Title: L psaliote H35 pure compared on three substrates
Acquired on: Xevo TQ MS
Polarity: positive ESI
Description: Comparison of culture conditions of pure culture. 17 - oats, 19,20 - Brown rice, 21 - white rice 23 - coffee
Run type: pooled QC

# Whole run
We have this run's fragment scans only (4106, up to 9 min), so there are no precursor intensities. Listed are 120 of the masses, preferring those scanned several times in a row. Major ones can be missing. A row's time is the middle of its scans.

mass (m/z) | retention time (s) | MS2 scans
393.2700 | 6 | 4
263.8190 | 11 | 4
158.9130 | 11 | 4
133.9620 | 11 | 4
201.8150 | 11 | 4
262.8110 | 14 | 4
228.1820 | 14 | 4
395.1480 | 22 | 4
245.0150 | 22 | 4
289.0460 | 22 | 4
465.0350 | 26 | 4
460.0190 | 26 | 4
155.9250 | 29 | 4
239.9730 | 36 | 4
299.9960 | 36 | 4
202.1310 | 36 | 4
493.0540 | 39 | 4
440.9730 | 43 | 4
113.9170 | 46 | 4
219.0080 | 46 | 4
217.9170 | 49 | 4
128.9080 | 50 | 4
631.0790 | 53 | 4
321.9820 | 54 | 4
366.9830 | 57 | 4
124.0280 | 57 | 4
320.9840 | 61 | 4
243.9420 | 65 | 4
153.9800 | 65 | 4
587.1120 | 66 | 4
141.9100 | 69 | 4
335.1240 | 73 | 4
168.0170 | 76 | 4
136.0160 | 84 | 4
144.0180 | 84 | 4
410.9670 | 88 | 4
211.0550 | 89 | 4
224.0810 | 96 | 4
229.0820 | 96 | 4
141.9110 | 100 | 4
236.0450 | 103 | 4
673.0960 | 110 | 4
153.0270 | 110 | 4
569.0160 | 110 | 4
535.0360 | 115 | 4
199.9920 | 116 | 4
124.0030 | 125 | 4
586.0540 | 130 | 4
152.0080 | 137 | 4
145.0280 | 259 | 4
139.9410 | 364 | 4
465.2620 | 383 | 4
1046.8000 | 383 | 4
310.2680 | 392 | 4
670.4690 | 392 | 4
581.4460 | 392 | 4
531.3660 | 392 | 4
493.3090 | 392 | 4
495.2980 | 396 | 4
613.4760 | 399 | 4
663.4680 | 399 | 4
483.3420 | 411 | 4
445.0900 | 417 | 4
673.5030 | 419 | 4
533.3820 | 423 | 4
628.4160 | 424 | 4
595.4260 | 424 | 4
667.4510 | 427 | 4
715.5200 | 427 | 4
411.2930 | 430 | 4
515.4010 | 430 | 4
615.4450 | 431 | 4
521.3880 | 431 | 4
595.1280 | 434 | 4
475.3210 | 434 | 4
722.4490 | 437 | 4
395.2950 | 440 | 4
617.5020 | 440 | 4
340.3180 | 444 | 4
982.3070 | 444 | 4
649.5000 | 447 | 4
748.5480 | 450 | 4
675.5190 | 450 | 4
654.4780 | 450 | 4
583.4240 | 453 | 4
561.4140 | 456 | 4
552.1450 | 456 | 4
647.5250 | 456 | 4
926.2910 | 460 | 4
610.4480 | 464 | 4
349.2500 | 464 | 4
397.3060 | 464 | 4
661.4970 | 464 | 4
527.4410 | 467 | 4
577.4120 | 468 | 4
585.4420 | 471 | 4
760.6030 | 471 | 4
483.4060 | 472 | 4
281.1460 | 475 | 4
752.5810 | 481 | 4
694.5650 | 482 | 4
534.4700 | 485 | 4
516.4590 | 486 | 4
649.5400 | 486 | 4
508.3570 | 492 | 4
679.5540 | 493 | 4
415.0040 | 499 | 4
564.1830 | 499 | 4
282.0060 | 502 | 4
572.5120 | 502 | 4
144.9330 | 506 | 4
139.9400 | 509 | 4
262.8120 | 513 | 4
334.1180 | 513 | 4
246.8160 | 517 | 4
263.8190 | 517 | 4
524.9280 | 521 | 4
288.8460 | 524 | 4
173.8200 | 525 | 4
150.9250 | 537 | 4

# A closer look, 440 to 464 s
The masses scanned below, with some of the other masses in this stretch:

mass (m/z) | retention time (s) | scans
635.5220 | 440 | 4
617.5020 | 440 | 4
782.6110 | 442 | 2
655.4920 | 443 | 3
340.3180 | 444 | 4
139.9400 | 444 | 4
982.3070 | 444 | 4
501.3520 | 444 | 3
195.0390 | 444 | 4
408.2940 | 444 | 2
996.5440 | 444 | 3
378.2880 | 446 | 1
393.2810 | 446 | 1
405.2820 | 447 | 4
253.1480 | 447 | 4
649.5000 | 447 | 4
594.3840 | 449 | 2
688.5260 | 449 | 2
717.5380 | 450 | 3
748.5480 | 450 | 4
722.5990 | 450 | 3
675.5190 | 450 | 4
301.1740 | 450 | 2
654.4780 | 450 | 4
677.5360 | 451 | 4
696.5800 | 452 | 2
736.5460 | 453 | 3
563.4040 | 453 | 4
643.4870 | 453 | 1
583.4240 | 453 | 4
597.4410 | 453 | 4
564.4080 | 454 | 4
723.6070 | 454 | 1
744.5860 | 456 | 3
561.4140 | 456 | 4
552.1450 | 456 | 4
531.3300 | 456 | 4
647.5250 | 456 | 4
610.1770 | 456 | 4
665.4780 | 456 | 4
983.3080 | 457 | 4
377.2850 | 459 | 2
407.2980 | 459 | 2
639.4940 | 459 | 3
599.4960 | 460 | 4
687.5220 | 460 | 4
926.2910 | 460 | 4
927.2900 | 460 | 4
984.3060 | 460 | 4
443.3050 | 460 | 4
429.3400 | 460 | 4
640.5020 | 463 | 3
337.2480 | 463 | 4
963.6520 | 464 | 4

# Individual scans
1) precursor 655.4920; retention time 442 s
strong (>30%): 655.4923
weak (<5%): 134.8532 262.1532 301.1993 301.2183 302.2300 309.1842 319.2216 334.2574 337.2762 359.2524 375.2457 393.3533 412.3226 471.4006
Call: Tentative composition C39H68NaO6+. A better scan would help confirm this.

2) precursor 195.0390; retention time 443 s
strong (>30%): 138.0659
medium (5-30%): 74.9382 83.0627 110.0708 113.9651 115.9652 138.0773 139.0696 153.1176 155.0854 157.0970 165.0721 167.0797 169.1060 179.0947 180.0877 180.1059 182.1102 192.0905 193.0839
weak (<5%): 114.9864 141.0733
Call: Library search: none. Formula: undetermined.

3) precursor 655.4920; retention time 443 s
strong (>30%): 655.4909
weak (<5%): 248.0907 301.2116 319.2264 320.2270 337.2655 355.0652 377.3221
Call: Tentative composition C39H68NaO6+. A better scan would help confirm this.

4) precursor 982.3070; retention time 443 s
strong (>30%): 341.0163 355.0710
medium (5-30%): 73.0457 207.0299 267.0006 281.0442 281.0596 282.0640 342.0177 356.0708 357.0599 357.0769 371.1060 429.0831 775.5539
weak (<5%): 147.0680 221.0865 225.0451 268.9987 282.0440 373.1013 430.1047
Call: Likely siloxane background ion.

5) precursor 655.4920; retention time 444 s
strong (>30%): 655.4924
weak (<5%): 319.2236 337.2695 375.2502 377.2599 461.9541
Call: Fragments: 375.2502 C21H36NaO4+, 319.2236 C18H32NaO3+. Tentative composition C39H68NaO6+.

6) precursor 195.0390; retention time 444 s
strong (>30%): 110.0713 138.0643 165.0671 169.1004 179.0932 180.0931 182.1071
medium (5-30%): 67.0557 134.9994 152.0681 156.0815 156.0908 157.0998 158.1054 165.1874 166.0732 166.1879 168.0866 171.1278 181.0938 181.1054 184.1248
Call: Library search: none. Formula: undetermined.

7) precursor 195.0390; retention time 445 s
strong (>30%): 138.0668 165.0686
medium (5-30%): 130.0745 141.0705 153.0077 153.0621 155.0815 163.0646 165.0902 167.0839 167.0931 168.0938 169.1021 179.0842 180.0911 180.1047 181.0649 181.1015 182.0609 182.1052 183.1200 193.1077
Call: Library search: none. Formula: undetermined.

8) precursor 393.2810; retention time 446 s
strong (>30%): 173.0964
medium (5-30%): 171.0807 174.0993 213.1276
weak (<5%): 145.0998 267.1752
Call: Fragments: 213.1276 C15H17O+, 173.0964 C12H13O+, 171.0807 C12H11O+. Ion formula C27H37O2+; adduct and structure open.

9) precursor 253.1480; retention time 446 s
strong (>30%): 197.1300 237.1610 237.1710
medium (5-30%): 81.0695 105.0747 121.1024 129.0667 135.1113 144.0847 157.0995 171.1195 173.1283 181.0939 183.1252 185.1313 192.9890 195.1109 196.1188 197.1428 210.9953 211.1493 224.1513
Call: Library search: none. Formula: undetermined. Small ions: 81.0695 C6H9+.

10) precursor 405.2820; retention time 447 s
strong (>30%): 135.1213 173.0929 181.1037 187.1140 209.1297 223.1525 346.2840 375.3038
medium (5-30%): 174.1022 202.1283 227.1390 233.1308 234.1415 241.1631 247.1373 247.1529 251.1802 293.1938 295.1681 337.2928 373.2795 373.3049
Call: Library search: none. Formula: undetermined. Small ions: 174.1022 C10H12N3+.

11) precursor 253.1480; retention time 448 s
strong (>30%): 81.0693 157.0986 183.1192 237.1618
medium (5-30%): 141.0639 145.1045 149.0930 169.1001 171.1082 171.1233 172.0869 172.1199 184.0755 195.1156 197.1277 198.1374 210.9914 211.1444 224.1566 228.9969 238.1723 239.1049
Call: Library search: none. Formula: undetermined.

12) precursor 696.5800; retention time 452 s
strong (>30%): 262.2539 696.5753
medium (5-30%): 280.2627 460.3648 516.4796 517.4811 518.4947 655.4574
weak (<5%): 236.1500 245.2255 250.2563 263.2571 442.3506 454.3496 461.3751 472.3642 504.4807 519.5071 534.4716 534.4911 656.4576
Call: Fragment formulas: 534.4911 C34H64NO3+, 518.4947 C34H64NO2+, 516.4796 C34H62NO2+, 504.4807 C33H62NO2+, 460.3648 C25H50NO6+, 262.2539 C18H32N+. Tentative composition C41H78NO7+.

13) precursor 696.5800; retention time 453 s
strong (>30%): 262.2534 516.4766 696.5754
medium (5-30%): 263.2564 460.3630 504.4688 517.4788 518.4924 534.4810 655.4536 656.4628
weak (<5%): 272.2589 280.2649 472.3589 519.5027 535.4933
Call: Assigned product ions: 518.4924 C34H64NO2+, 460.3630 C25H50NO6+, 262.2534 C18H32N+. Tentative composition C41H78NO7+.

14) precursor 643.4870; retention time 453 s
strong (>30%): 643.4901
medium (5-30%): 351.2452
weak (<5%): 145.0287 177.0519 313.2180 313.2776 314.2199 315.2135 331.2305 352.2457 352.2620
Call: Tentative composition C40H65O6+. What was isolated is the M+2 isotope of that ion.

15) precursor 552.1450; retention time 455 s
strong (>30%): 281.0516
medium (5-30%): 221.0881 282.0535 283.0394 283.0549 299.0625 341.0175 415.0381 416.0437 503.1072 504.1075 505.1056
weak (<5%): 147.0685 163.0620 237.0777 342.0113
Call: Likely siloxane background ion.

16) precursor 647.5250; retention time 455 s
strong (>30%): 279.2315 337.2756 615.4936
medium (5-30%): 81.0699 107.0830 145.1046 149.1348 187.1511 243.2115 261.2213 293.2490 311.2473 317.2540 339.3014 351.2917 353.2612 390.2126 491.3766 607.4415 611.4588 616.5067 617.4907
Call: Fragments: 351.2917 C22H39O3+, 337.2756 C21H37O3+, 279.2315 C18H31O2+, 261.2213 C18H29O+, 243.2115 C18H27+, 81.0699 C6H9+. Tentative composition C40H71O6+.

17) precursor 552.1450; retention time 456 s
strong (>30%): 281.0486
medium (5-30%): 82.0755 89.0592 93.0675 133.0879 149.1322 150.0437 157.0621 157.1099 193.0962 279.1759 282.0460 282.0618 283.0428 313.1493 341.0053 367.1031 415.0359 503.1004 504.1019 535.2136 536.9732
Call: Likely siloxane background ion. A better scan would help confirm this.

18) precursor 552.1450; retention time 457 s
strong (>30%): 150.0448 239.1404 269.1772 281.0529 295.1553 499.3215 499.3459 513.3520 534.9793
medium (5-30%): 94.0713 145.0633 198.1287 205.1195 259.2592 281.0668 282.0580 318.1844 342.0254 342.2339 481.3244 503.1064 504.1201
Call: Likely siloxane background ion. A better scan would help confirm this.

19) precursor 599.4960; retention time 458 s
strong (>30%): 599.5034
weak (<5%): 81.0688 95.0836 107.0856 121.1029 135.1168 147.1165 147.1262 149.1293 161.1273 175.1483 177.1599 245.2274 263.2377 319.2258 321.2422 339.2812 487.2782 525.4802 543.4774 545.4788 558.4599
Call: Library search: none. Formula: undetermined. Small ions: 147.1165 C11H15+, 135.1168 C10H15+, 107.0856 C8H11+.

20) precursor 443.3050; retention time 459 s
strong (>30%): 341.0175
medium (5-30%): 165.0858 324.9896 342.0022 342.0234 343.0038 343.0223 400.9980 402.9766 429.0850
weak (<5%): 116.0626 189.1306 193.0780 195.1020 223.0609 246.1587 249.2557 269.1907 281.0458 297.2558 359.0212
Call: Likely siloxane background ion.

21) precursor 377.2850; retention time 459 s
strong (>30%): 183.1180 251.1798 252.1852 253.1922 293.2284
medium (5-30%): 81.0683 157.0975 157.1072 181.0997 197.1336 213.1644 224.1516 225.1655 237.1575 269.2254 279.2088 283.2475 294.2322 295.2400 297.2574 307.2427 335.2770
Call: C27H37O+; most likely C27H40O3 as [M+H-2H2O]+. No structure assigned. A better scan would help confirm this.
Possible structures for C27H40O3 [M+H-2H2O]+ (probability):
- 40% Calcipotriol, C=C1C(=CC=C2CCCC3(C)C2CCC3C(C)C=CC(O)C2CC2)CC(O)CC1O
- 5% CC(C=CC(O)C1CC1)C1CCC2C1(C)CCCC21C2CC3=C(CC(O)CC3O)C21
- 55% other

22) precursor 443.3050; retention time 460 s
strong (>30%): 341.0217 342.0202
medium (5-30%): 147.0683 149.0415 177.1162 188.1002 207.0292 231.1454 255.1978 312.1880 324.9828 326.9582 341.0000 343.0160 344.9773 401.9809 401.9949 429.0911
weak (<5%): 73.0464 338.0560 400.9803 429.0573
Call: Likely siloxane background ion.

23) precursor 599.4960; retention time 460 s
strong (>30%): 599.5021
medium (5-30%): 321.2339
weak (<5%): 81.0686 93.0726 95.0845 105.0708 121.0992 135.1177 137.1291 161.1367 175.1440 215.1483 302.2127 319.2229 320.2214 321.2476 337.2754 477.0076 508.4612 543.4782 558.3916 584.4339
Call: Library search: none. Formula: undetermined. Small ions: 135.1177 C10H15+, 105.0708 C8H9+.

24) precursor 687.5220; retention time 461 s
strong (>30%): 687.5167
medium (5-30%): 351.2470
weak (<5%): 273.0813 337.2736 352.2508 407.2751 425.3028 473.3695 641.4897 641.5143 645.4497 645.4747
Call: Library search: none. Formula: undetermined. Precursor loses C3H6 to 645.4747, CH2O2 to 641.5143.

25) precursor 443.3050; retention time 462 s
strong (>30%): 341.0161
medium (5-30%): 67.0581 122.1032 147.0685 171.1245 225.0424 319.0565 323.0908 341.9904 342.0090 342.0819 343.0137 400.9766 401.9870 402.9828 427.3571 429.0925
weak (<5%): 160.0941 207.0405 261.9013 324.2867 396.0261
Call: Likely siloxane background ion. A better scan would help confirm this.

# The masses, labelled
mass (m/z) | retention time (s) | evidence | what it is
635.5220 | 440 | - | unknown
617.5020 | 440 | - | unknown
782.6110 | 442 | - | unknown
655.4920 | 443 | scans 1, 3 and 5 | tentatively C39H68NaO6+
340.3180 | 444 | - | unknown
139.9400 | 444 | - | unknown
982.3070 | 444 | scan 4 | probably a siloxane background ion
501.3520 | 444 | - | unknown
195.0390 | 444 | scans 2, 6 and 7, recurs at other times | unknown (perhaps background, or a peak's tail)
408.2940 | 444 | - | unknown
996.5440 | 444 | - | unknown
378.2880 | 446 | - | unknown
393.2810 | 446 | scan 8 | C27H37O2+
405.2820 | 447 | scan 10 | unknown
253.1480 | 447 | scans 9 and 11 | unknown
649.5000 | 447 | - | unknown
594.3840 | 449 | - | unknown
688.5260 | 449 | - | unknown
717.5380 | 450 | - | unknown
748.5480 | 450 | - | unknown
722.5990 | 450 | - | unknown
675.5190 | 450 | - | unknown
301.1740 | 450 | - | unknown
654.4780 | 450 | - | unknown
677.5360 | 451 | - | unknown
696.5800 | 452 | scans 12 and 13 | tentatively C41H78NO7+
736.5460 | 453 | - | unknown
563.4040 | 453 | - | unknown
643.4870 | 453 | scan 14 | perhaps an isotope peak of C40H65O6+
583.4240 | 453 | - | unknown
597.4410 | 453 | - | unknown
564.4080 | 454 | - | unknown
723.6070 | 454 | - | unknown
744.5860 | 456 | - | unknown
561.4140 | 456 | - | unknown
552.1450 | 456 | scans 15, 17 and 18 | probably a siloxane background ion
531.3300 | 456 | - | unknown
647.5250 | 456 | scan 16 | tentatively C40H71O6+
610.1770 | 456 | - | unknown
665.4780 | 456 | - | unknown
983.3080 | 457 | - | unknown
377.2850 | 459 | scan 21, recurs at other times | probably C27H40O3 [M+H-2H2O]+ (perhaps background, or a peak's tail)
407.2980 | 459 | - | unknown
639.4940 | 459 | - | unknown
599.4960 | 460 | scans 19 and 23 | unknown
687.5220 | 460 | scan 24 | unknown
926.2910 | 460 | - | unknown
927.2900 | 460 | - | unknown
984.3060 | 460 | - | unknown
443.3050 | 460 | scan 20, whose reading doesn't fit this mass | unknown
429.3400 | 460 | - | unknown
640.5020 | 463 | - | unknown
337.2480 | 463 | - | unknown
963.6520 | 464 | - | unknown